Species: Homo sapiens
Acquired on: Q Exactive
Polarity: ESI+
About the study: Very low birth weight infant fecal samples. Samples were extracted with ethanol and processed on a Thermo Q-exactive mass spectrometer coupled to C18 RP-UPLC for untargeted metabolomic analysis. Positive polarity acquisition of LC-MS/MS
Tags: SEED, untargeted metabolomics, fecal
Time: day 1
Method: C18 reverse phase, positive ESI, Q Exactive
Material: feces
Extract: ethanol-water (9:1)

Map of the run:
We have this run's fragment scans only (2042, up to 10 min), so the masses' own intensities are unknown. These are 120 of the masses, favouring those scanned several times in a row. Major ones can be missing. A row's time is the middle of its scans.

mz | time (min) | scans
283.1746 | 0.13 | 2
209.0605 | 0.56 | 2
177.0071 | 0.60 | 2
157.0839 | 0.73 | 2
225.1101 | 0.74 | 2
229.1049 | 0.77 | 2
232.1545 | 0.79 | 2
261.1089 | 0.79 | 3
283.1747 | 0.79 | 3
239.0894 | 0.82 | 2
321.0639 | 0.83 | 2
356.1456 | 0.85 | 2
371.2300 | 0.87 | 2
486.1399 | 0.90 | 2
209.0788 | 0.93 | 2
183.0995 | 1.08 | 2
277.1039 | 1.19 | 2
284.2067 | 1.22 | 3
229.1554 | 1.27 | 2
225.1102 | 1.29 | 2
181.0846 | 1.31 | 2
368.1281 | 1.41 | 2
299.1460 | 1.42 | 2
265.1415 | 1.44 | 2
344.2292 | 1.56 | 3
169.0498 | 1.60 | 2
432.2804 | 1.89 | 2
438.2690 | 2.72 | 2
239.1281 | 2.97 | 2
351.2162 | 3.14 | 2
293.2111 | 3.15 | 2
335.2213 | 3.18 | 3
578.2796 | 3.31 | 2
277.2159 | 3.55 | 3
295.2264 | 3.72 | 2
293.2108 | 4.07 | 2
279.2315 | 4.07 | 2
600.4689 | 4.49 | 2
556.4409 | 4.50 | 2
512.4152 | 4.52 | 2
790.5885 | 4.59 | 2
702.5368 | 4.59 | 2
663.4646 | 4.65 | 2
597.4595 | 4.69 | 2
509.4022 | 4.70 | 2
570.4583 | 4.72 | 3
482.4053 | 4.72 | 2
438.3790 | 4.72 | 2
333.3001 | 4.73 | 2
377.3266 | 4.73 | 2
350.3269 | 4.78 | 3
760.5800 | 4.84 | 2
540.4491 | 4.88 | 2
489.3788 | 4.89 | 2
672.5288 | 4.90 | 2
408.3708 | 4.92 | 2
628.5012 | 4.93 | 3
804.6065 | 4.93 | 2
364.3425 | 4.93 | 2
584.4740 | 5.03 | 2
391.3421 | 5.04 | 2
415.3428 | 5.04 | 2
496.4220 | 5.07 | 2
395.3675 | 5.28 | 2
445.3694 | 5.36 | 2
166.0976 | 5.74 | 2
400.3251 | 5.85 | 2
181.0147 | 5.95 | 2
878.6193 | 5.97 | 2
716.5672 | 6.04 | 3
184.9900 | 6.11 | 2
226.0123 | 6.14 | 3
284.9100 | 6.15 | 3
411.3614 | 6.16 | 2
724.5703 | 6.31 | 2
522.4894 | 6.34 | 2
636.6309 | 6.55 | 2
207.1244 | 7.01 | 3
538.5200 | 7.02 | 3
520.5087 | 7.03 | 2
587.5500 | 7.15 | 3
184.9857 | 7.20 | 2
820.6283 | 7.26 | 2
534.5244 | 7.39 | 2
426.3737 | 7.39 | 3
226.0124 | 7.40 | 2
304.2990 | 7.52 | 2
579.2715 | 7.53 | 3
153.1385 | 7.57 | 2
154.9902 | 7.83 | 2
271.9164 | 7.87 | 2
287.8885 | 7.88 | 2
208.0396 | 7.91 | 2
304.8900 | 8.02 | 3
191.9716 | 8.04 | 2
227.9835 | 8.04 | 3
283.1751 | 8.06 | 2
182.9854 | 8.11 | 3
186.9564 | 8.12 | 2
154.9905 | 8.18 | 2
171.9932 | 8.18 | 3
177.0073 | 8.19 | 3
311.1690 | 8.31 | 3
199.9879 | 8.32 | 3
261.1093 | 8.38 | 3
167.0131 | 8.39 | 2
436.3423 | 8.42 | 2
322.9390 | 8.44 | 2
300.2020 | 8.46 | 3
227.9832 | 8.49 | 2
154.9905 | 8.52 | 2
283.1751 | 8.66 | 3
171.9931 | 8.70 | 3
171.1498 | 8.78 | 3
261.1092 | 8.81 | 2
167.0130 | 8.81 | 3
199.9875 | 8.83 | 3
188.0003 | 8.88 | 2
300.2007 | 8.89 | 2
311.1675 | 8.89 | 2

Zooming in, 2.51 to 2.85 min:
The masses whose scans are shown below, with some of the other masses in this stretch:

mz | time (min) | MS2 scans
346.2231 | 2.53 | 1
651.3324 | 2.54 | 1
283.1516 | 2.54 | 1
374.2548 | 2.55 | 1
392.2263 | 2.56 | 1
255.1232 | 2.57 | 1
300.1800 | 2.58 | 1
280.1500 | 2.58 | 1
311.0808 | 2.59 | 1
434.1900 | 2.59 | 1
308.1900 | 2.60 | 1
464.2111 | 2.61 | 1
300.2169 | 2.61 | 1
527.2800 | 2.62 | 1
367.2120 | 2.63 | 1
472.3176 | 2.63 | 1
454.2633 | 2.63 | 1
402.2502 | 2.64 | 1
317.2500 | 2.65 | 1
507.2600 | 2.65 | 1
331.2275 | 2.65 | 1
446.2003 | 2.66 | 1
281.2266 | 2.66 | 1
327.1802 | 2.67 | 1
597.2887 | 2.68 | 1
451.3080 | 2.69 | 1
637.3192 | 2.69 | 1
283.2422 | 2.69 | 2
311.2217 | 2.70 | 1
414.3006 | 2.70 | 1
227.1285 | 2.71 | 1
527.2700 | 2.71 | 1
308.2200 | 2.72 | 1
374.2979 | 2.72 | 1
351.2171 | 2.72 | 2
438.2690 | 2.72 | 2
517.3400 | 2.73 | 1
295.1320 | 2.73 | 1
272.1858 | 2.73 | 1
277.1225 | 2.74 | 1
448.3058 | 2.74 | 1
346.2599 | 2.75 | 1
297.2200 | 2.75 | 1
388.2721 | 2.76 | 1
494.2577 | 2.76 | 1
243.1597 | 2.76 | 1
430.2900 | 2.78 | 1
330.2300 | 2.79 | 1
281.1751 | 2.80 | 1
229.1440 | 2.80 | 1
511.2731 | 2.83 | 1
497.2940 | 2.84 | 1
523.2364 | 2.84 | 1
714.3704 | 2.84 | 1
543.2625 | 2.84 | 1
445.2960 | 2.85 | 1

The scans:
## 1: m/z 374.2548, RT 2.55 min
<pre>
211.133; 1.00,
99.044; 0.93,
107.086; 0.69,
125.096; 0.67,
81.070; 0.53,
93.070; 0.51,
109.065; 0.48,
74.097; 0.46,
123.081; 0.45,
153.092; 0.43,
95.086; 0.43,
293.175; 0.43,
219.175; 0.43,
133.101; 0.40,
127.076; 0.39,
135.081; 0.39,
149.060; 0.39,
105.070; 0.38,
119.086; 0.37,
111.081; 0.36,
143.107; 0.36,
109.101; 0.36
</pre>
The ion is C19H36NO6+.
Peak assignments:
293.175 = C17H25O4+
211.133 = C12H19O3+
153.092 = C9H13O2+
149.060 = C9H9O2+
143.107 = C8H15O2+
135.081 = C9H11O+
133.101 = C10H13+
127.076 = C7H11O2+
125.096 = C8H13O+
123.081 = C8H11O+
119.086 = C9H11+
111.081 = C7H11O+
109.101 = C8H13+
109.065 = C7H9O+
107.086 = C8H11+
105.070 = C8H9+
99.044 = C5H7O2+
95.086 = C7H11+
93.070 = C7H9+
81.070 = C6H9+

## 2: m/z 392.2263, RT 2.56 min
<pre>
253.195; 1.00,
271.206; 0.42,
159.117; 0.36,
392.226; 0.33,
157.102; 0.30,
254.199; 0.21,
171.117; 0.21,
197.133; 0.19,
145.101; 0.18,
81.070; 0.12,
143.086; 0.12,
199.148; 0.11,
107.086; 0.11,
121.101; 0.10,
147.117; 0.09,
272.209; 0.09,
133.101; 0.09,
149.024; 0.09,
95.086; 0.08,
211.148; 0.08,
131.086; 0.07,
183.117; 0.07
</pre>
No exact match. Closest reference: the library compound, CC(C=CC1=C(C)CCCC1(C)C)=CC=CC(C)=CCN(C)CCS(=O)(=O)O ([M+H]+ 408.2567), shifted by -16.0313 (-CH4). That gives C22H33NO3S ([M+H]+). Treat the relationship as a lead only.
Peak assignments:
392.226 = C22H34NO3S+ (precursor)
253.195 = C19H25+
211.148 = C16H19+
199.148 = C15H19+
197.133 = C15H17+
183.117 = C14H15+
171.117 = C13H15+
159.117 = C12H15+
157.102 = C12H13+
147.117 = C11H15+
145.101 = C11H13+
143.086 = C11H11+
133.101 = C10H13+
131.086 = C10H11+
121.101 = C9H13+
107.086 = C8H11+
95.086 = C7H11+
81.070 = C6H9+

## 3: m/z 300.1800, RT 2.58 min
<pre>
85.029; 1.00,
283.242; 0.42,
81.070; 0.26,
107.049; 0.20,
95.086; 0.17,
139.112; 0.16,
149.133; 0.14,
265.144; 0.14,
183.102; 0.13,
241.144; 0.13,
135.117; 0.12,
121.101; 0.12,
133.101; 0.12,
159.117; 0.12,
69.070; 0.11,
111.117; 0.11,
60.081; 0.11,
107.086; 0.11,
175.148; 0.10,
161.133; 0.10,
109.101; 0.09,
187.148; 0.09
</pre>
Level 3: CAR 8:2;O | C15H25NO5 | [M+H]+.
Peak assignments:
265.144 = C15H21O4+ loss of H2O + NH3
241.144 = C13H21O4+ loss of C2H5NO
187.148 = C14H19+
183.102 = C10H15O3+
175.148 = C13H19+
161.133 = C12H17+
159.117 = C12H15+
149.133 = C11H17+
139.112 = C9H15O+
135.117 = C10H15+
133.101 = C10H13+
121.101 = C9H13+
111.117 = C8H15+
109.101 = C8H13+
107.086 = C8H11+
107.049 = C7H7O+
95.086 = C7H11+
85.029 = C4H5O2+
81.070 = C6H9+
69.070 = C5H9+
60.081 = C3H10N+

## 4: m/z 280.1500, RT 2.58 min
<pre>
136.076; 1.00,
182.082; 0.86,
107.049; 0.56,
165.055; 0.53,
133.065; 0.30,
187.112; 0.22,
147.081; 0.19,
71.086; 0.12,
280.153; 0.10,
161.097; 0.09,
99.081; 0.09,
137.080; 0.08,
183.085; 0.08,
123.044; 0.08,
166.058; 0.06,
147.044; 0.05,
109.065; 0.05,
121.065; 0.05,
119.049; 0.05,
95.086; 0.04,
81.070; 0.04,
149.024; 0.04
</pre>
By mass alone: 71.086 C5H11+. Ranked ion formulas (unconfirmed): C10H22N3O6+, score 0.14.

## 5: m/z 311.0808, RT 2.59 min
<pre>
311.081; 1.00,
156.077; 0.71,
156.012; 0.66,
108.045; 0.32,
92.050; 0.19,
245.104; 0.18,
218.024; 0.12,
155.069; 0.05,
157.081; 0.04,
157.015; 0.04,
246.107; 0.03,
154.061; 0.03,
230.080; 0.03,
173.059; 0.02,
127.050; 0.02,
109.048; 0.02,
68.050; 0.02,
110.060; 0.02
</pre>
[M+H]+ of Sulfadimethoxine (C12H14N4O4S); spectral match. COc1cc(NS(=O)(=O)c2ccc(N)cc2)nc(OC)n1 Could also be Sulfadoxine (COc1ncnc(NS(=O)(=O)c2ccc(N)cc2)c1OC).
Peak assignments:
311.081 = C12H15N4O4S+ (precursor)
245.104 = C12H13N4O2+ loss of H2O2S
218.024 = C6H8N3O4S+ loss of C6H7N
156.077 = C6H10N3O2+
156.012 = C6H6NO2S+
154.061 = C6H8N3O2+
127.050 = C5H7N2O2+
110.060 = C6H8NO+
108.045 = C6H6NO+
92.050 = C6H6N+

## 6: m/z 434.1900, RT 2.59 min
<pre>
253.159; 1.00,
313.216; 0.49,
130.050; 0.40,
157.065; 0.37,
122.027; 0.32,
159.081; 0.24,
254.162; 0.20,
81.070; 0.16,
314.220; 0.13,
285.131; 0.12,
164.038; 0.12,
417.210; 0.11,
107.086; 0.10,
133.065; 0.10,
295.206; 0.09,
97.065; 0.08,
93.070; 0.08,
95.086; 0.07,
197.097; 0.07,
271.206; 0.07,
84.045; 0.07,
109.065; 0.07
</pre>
By mass alone: 130.050 C5H8NO3+, 107.086 C8H11+, 95.086 C7H11+, 93.070 C7H9+, 84.045 C4H6NO+, 81.070 C6H9+.

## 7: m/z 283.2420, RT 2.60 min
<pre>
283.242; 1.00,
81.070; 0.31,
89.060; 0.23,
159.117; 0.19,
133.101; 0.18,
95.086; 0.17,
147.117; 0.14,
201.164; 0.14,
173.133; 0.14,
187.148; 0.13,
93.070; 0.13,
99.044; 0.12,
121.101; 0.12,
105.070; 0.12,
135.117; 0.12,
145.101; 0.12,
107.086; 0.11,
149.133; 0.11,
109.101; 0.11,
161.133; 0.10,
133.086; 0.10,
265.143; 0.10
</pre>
The ion is C21H31+.
Peak assignments:
283.242 = C21H31+ (precursor)
201.164 = C15H21+ loss of C6H10
187.148 = C14H19+ loss of C7H12
173.133 = C13H17+
161.133 = C12H17+
159.117 = C12H15+
149.133 = C11H17+
147.117 = C11H15+
145.101 = C11H13+
135.117 = C10H15+
133.101 = C10H13+
121.101 = C9H13+
109.101 = C8H13+
107.086 = C8H11+
105.070 = C8H9+
95.086 = C7H11+
93.070 = C7H9+
81.070 = C6H9+
Candidates for C21H34O2 [M+H-2H2O]+, with the chance of each:
0.08 C=CC1CCC2C3C(O)CC4CC(O)CCC4(C)C3CCC12C
0.08 C=CC1CCC2C3CCC4CC(O)CCC4(C)C3CC(O)C12C
0.84 something else

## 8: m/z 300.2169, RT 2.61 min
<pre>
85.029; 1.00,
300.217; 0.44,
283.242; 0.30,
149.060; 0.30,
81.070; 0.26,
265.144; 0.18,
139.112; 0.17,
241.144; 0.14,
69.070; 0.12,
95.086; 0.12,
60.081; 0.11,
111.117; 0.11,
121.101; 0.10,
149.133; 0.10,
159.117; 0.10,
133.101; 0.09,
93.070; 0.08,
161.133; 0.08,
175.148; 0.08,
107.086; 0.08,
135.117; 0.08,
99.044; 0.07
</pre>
Level 3: CAR 9:1 | C16H29NO4 | [M+H]+.
Peak assignments:
300.217 = C16H30NO4+ (precursor)
241.144 = C13H21O4+ loss of C3H9N
175.148 = C13H19+
161.133 = C12H17+
159.117 = C12H15+
149.133 = C11H17+
149.060 = C9H9O2+
139.112 = C9H15O+
135.117 = C10H15+
133.101 = C10H13+
121.101 = C9H13+
111.117 = C8H15+
107.086 = C8H11+
99.044 = C5H7O2+
95.086 = C7H11+
93.070 = C7H9+
85.029 = C4H5O2+
81.070 = C6H9+
69.070 = C5H9+
60.081 = C3H10N+

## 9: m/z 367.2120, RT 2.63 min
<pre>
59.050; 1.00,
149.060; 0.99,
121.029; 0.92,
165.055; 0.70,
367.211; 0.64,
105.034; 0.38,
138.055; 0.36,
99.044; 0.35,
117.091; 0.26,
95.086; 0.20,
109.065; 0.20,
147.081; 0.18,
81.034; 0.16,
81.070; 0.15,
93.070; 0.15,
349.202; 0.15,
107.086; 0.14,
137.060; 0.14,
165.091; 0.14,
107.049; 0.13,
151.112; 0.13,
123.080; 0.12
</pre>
The ion is C20H31O6+.
Peak assignments:
367.211 = C20H31O6+ (precursor)
349.202 = C20H29O5+ loss of H2O
165.091 = C10H13O2+
165.055 = C9H9O3+
151.112 = C10H15O+
149.060 = C9H9O2+
147.081 = C10H11O+
137.060 = C8H9O2+
123.080 = C8H11O+
121.029 = C7H5O2+
117.091 = C6H13O2+
109.065 = C7H9O+
107.086 = C8H11+
107.049 = C7H7O+
105.034 = C7H5O+
99.044 = C5H7O2+
95.086 = C7H11+
93.070 = C7H9+
81.070 = C6H9+
81.034 = C5H5O+
59.050 = C3H7O+

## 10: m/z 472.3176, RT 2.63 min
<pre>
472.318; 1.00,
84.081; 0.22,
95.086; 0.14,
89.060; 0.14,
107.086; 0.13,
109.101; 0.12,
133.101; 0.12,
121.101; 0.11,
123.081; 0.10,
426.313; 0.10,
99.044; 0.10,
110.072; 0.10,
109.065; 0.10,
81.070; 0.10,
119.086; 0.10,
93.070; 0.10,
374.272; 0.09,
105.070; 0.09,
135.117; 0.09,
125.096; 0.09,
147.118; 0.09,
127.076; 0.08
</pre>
Precursor loses CH2O2 to 426.313. By mass alone: 147.118 C11H15+, 135.117 C10H15+, 133.101 C10H13+, 121.101 C9H13+, 119.086 C9H11+, 109.101 C8H13+, 107.086 C8H11+, 105.070 C8H9+, 95.086 C7H11+, 93.070 C7H9+, 89.060 C4H9O2+, 84.081 C5H10N+, 81.070 C6H9+. Ranked ion formulas (unconfirmed): C25H47NO5P+, score 0.17.

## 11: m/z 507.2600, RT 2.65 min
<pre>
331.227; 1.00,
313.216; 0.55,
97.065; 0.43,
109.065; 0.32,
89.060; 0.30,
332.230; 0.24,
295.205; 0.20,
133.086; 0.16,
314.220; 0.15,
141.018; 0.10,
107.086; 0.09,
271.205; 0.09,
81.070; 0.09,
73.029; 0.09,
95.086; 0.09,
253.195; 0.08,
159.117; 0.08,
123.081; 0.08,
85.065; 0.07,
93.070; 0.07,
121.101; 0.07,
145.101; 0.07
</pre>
Ion C27H39O9+, likely [M+H]+ of C27H38O9; structure open. Class: Steroids and steroid derivatives.
Peak assignments:
331.227 = C21H31O3+
313.216 = C21H29O2+
295.205 = C21H27O+
271.205 = C19H27O+
253.195 = C19H25+
159.117 = C12H15+
145.101 = C11H13+
141.018 = C6H5O4+
133.086 = C6H13O3+
123.081 = C8H11O+
121.101 = C9H13+
109.065 = C7H9O+
107.086 = C8H11+
97.065 = C6H9O+
95.086 = C7H11+
93.070 = C7H9+
89.060 = C4H9O2+
85.065 = C5H9O+
81.070 = C6H9+
73.029 = C3H5O2+
Candidates for C27H38O9 [M+H]+, with the chance of each:
0.26 11-Hydroxyprogesterone 11-glucuronide, CC(=O)C1CCC2C3CCC4=CC(=O)CCC4(C)C3C(OC3OC(C(=O)O)C(O)C(O)C3O)CC12C
0.74 something else

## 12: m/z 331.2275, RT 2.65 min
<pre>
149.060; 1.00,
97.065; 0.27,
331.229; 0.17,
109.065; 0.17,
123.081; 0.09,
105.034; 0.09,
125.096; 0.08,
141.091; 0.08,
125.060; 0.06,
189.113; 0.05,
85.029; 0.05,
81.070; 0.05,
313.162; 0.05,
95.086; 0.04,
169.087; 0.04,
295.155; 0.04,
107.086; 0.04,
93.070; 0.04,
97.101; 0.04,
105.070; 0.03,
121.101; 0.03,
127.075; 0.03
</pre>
Ion formula probably C21H31O3+.
Peak assignments:
331.229 = C21H31O3+ (precursor)
169.087 = C9H13O3+
149.060 = C9H9O2+
141.091 = C8H13O2+
125.096 = C8H13O+
125.060 = C7H9O2+
123.081 = C8H11O+
109.065 = C7H9O+
107.086 = C8H11+
105.034 = C7H5O+
97.065 = C6H9O+
95.086 = C7H11+
85.029 = C4H5O2+
81.070 = C6H9+

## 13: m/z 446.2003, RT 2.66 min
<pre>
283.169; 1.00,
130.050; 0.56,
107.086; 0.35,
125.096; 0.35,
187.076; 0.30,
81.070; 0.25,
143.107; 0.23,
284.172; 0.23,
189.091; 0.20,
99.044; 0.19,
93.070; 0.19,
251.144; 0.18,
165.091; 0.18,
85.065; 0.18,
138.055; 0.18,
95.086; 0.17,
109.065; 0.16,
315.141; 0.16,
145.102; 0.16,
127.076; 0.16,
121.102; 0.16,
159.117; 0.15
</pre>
Ion formula probably C20H32NO10+. The call may need more than this one scan.
Peak assignments:
283.169 = C19H23O2+
251.144 = C18H19O+
189.091 = C12H13O2+
187.076 = C12H11O2+
165.091 = C10H13O2+
159.117 = C12H15+
145.102 = C11H13+
143.107 = C8H15O2+
127.076 = C7H11O2+
125.096 = C8H13O+
121.102 = C9H13+
109.065 = C7H9O+
107.086 = C8H11+
99.044 = C5H7O2+
95.086 = C7H11+
93.070 = C7H9+
85.065 = C5H9O+
81.070 = C6H9+

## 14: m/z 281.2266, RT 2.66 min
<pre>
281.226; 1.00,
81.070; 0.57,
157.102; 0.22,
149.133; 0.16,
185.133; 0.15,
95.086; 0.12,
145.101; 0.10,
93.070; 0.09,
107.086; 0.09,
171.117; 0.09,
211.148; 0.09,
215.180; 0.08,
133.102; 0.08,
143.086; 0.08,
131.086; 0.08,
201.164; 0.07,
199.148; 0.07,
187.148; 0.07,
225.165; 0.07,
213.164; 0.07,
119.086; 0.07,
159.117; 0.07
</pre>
The ion is C21H29+.
Peak assignments:
281.226 = C21H29+ (precursor)
225.165 = C17H21+ loss of C4H8
215.180 = C16H23+ loss of C5H6
213.164 = C16H21+ loss of C5H8
211.148 = C16H19+ loss of C5H10
201.164 = C15H21+ loss of C6H8
199.148 = C15H19+ loss of C6H10
187.148 = C14H19+ loss of C7H10
185.133 = C14H17+ loss of C7H12
171.117 = C13H15+
159.117 = C12H15+
157.102 = C12H13+
149.133 = C11H17+
145.101 = C11H13+
143.086 = C11H11+
133.102 = C10H13+
131.086 = C10H11+
119.086 = C9H11+
107.086 = C8H11+
95.086 = C7H11+
93.070 = C7H9+
81.070 = C6H9+

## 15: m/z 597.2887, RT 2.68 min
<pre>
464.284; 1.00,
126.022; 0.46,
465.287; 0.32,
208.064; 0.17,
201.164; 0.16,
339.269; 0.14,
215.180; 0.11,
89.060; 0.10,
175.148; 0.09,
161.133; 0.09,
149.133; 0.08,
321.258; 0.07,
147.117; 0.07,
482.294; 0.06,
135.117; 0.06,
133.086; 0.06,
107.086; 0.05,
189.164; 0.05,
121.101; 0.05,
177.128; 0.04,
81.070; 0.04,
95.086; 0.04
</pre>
[M+NH4]+ of C26H45NO9S2: Taurochenodeoxycholic acid 3-sulfate, CC(CCC(=O)NCCS(=O)(=O)O)C1CCC2C3C(O)CC4CC(OS(=O)(=O)O)CCC4(C)C3CCC12C, or an isomer much like it. Class: Steroids and steroid derivatives.
Peak assignments:
482.294 = C23H48NO5S2+
339.269 = C24H35O+
215.180 = C16H23+
208.064 = C7H14NO4S+
201.164 = C15H21+
189.164 = C14H21+
175.148 = C13H19+
161.133 = C12H17+
149.133 = C11H17+
147.117 = C11H15+
135.117 = C10H15+
133.086 = C6H13O3+
126.022 = C2H8NO3S+
121.101 = C9H13+
107.086 = C8H11+
89.060 = C4H9O2+
Candidates for C26H45NO9S2 [M+NH4]+, with the chance of each:
0.38 Taurochenodeoxycholic acid 3-sulfate, CC(CCC(=O)NCCS(=O)(=O)O)C1CCC2C3C(O)CC4CC(OS(=O)(=O)O)CCC4(C)C3CCC12C
0.12 Taurochenodeoxycholic acid 7-sulfate, CC(CCC(=O)NCCS(=O)(=O)O)C1CCC2C3C(OS(=O)(=O)O)CC4CC(O)CCC4(C)C3CCC12C
0.09 taurodeoxycholic acid 3-sulfate, CC(CCC(=O)NCCS(=O)(=O)O)C1CCC2C3CCC4CC(OS(=O)(=O)O)CCC4(C)C3CC(O)C12C
0.41 something else

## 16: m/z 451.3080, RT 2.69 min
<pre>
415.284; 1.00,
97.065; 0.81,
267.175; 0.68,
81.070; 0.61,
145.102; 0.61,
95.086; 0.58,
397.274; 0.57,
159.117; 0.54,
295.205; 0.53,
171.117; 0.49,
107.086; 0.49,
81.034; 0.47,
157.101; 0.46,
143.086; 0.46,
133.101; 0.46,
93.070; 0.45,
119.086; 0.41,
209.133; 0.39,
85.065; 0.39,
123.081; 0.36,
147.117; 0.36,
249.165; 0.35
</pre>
By mass alone: 171.117 C13H15+, 159.117 C12H15+, 157.101 C12H13+, 147.117 C11H15+, 145.102 C11H13+, 143.086 C11H11+, 133.101 C10H13+, 119.086 C9H11+, 107.086 C8H11+, 95.086 C7H11+, 93.070 C7H9+, 81.070 C6H9+. Ranked ion formulas (unconfirmed): C27H39N4O2+, score 0.29. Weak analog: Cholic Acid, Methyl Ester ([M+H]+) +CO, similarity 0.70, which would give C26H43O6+.

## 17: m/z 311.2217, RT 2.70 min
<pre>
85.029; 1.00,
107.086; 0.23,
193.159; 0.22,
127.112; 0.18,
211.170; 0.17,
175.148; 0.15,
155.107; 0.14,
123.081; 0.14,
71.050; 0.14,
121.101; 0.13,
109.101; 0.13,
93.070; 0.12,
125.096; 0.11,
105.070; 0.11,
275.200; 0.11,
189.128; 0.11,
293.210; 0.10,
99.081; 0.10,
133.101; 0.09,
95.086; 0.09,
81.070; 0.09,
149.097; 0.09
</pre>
The ion is C18H31O4+.
Peak assignments:
293.210 = C18H29O3+ loss of H2O
275.200 = C18H27O2+ loss of 2 H2O
211.170 = C13H23O2+
193.159 = C13H21O+
175.148 = C13H19+
155.107 = C9H15O2+
149.097 = C10H13O+
133.101 = C10H13+
127.112 = C8H15O+
125.096 = C8H13O+
123.081 = C8H11O+
121.101 = C9H13+
109.101 = C8H13+
107.086 = C8H11+
105.070 = C8H9+
99.081 = C6H11O+
95.086 = C7H11+
93.070 = C7H9+
85.029 = C4H5O2+
81.070 = C6H9+
71.050 = C4H7O+

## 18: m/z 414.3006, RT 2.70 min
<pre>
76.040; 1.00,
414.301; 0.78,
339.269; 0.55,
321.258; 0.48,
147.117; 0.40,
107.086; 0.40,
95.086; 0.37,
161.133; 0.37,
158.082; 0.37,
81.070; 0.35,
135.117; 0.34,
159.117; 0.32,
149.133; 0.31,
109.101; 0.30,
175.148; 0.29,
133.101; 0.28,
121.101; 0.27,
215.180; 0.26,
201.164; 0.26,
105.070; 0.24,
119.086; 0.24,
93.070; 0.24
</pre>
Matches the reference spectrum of Glycoursodeoxycholic acid. Formula C26H43NO5, ion [M+H-2H2O]+, structure C1CC(O)CC2CC(O)C3C(CCC4(C)C(C(C)CCC(=O)NCC(=O)O)CCC34)C12C.
Peak assignments:
414.301 = C26H40NO3+ (precursor)
339.269 = C24H35O+ loss of C2H5NO2
321.258 = C24H33+ loss of C2H7NO3
215.180 = C16H23+
201.164 = C15H21+
175.148 = C13H19+
161.133 = C12H17+
159.117 = C12H15+
158.082 = C7H12NO3+ (piece *C(C)CCC(=O)NCC(=O)O)
149.133 = C11H17+
147.117 = C11H15+
135.117 = C10H15+
133.101 = C10H13+
121.101 = C9H13+
119.086 = C9H11+
109.101 = C8H13+
107.086 = C8H11+
105.070 = C8H9+
95.086 = C7H11+
93.070 = C7H9+
81.070 = C6H9+
76.040 = C2H6NO2+

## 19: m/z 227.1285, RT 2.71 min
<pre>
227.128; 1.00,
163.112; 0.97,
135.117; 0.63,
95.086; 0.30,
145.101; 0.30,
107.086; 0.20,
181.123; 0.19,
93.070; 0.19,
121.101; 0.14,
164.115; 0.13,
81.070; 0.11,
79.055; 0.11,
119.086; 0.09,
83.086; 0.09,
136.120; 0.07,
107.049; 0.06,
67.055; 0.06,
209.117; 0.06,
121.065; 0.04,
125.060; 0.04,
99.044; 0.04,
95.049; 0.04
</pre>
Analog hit: Dodecanedioic acid | O=C(O)CCCCCCCCCCC(=O)O | [M+H]+ | delta -4.0313 | -H4. Ion C12H19O4+, neutral C12H18O4. The link is tentative.
Peak assignments:
227.128 = C12H19O4+ (precursor)
209.117 = C12H17O3+ loss of H2O
181.123 = C11H17O2+ loss of CH2O2
163.112 = C11H15O+ loss of CH2O2 + H2O
145.101 = C11H13+
135.117 = C10H15+ loss of C2H4O4
125.060 = C7H9O2+
121.101 = C9H13+
121.065 = C8H9O+
119.086 = C9H11+
107.086 = C8H11+
107.049 = C7H7O+
95.086 = C7H11+
95.049 = C6H7O+
93.070 = C7H9+
83.086 = C6H11+
81.070 = C6H9+
79.055 = C6H7+
67.055 = C5H7+

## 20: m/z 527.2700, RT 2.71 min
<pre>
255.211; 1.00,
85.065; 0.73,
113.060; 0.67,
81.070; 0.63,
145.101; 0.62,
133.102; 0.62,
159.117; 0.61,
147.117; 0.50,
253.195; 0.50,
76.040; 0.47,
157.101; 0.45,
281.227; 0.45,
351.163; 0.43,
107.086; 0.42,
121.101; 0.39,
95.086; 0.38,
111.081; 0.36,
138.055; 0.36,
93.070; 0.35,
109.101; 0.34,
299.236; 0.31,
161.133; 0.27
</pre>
Level 4: C33H35FN2O3 | [M+H]+.
Peak assignments:
299.236 = C21H31O+
113.060 = C6H9O2+
111.081 = C7H11O+
109.101 = C8H13+
95.086 = C7H11+
85.065 = C5H9O+
81.070 = C6H9+
76.040 = C2H6NO2+

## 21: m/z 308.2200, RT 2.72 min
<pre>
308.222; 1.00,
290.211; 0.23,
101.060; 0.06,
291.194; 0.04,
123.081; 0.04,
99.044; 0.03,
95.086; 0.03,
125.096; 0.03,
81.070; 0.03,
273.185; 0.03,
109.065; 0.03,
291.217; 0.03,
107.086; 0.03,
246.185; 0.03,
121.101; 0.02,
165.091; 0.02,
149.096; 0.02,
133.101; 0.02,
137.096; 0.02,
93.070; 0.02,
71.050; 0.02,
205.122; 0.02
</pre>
The ion is C18H30NO3+.
Peak assignments:
308.222 = C18H30NO3+ (precursor)
291.194 = C18H27O3+ loss of NH3
290.211 = C18H28NO2+ loss of H2O
273.185 = C18H25O2+ loss of H2O + NH3
246.185 = C16H24NO+ loss of C2H6O2
205.122 = C13H17O2+
165.091 = C10H13O2+
149.096 = C10H13O+
137.096 = C9H13O+
133.101 = C10H13+
125.096 = C8H13O+
123.081 = C8H11O+
121.101 = C9H13+
109.065 = C7H9O+
107.086 = C8H11+
101.060 = C5H9O2+
99.044 = C5H7O2+
95.086 = C7H11+
93.070 = C7H9+
81.070 = C6H9+
71.050 = C4H7O+

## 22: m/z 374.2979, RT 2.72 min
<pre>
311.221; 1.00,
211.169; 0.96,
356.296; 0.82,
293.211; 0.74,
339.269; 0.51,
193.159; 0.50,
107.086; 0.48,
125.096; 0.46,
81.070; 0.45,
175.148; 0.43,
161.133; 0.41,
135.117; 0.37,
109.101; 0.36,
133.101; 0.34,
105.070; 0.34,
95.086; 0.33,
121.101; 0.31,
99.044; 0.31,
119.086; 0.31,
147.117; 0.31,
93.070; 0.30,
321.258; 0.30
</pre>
By mass alone: 161.133 C12H17+, 147.117 C11H15+, 135.117 C10H15+, 133.101 C10H13+, 121.101 C9H13+, 119.086 C9H11+, 109.101 C8H13+, 107.086 C8H11+, 105.070 C8H9+, 95.086 C7H11+, 93.070 C7H9+, 81.070 C6H9+.

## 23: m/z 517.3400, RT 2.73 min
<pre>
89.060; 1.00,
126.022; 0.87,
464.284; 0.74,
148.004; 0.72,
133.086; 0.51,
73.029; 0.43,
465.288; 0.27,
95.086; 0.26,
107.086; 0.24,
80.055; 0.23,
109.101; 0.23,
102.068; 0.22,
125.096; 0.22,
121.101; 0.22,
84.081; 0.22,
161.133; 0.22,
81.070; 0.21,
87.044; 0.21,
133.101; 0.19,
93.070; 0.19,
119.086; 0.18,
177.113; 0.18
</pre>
By mass alone: 161.133 C12H17+, 133.101 C10H13+, 121.101 C9H13+, 119.086 C9H11+, 109.101 C8H13+, 107.086 C8H11+, 95.086 C7H11+, 93.070 C7H9+, 89.060 C4H9O2+, 87.044 C4H7O2+, 84.081 C5H10N+, 81.070 C6H9+, 73.029 C3H5O2+.

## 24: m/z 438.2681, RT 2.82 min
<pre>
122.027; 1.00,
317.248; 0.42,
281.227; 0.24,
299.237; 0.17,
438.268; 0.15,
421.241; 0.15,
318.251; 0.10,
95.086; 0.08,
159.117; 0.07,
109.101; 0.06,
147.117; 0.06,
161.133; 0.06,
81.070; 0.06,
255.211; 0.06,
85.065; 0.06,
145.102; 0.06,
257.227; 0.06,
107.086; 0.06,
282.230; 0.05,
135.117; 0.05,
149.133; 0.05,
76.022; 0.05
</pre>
Ion C24H40NO4S+, likely [M+H]+ of C24H39NO4S; structure open. Class: Steroids and steroid derivatives.
Peak assignments:
438.268 = C24H40NO4S+ (precursor)
421.241 = C24H37O4S+ loss of NH3
317.248 = C21H33O2+
299.237 = C21H31O+
281.227 = C21H29+
257.227 = C19H29+
255.211 = C19H27+
161.133 = C12H17+
159.117 = C12H15+
149.133 = C11H17+
147.117 = C11H15+
145.102 = C11H13+
135.117 = C10H15+
122.027 = C3H8NO2S+
109.101 = C8H13+
107.086 = C8H11+
95.086 = C7H11+
85.065 = C5H9O+
81.070 = C6H9+
76.022 = C2H6NS+
Candidates for C24H39NO4S [M+H]+, with the chance of each:
0.12 CC(=O)C1C(SCC(N)C(=O)O)CC2C3CCC4CC(O)CCC4(C)C3CCC21C (in silico)
0.88 something else

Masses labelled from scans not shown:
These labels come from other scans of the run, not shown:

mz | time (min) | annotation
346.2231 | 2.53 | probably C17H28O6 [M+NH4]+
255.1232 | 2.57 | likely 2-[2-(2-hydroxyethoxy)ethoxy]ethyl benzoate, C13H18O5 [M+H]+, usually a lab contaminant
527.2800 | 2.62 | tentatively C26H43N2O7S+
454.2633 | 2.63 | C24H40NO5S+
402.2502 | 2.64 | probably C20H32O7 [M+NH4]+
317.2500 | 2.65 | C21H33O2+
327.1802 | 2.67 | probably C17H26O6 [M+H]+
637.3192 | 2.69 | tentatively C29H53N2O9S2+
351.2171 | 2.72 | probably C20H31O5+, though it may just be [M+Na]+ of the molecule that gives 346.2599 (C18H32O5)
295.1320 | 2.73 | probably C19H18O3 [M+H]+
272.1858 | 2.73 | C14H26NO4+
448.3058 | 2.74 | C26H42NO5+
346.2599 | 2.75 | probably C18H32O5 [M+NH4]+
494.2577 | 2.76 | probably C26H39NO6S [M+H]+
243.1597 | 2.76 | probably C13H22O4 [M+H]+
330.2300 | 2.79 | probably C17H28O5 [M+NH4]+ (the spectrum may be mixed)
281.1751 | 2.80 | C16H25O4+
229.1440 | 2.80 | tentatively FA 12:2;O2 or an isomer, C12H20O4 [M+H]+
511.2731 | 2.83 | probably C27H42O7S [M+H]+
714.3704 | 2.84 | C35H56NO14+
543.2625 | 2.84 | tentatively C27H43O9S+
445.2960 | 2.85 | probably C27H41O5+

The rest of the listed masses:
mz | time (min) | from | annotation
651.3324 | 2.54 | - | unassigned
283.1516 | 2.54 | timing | probably [M+H-NH3]+ of the molecule that gives 300.1800 (CAR 8:2;O)
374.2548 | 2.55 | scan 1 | C19H36NO6+
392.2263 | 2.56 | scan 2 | probably C22H33NO3S [M+H]+
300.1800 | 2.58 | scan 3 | CAR 8:2;O, C15H25NO5 [M+H]+
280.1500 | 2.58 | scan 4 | unassigned
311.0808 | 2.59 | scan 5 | putatively Sulfadimethoxine or an isomer, C12H14N4O4S [M+H]+, often an added standard
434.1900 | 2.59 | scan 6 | unassigned
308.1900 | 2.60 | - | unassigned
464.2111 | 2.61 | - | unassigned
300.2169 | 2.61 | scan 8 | CAR 9:1, C16H29NO4 [M+H]+
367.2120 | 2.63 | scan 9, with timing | probably [M+H-H2O]+ of the molecule that gives 402.2502 (C20H32O7)
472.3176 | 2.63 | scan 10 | unassigned
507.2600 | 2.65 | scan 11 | probably C27H38O9 [M+H]+
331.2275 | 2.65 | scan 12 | tentatively C21H31O3+
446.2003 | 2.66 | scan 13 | tentatively C20H32NO10+
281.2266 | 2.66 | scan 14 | C21H29+
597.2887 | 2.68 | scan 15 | Taurochenodeoxycholic acid 3-sulfate or an isomer, C26H45NO9S2 [M+NH4]+
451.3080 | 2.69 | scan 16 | unassigned
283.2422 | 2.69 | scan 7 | C21H31+
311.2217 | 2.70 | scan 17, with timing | probably [M+H-H2O]+ of the molecule that gives 346.2599 (C18H32O5)
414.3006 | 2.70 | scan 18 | putatively Glycoursodeoxycholic acid, C26H43NO5 [M+H-2H2O]+
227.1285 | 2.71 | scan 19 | probably C12H18O4 [M+H]+
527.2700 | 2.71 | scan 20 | probably C33H35FN2O3 [M+H]+
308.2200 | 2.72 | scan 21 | C18H30NO3+
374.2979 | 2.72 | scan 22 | unassigned
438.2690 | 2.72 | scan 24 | probably C24H39NO4S [M+H]+
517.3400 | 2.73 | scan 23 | unassigned
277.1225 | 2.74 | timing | probably [M+H-H2O]+ of the molecule that gives 295.1320 (C19H18O3)
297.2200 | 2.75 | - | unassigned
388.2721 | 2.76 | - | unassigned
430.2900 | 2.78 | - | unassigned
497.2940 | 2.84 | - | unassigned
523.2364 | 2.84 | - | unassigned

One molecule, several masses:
- At 2.58 min, 2 masses probably come from one molecule, CAR 8:2;O (C15H25NO5): 300.1800 [M+H]+ and 283.1516 [M+H-NH3]+.
- At 2.64 min, 2 masses probably come from one molecule, C20H32O7: 402.2502 [M+NH4]+ and 367.2120 [M+H-H2O]+.
- At 2.73 min, 2 masses probably come from one molecule, C19H18O3: 295.1320 [M+H]+ and 277.1225 [M+H-H2O]+.
- At 2.75 min, 2 masses probably come from one molecule, C18H32O5: 346.2599 [M+NH4]+ and 311.2217 [M+H-H2O]+.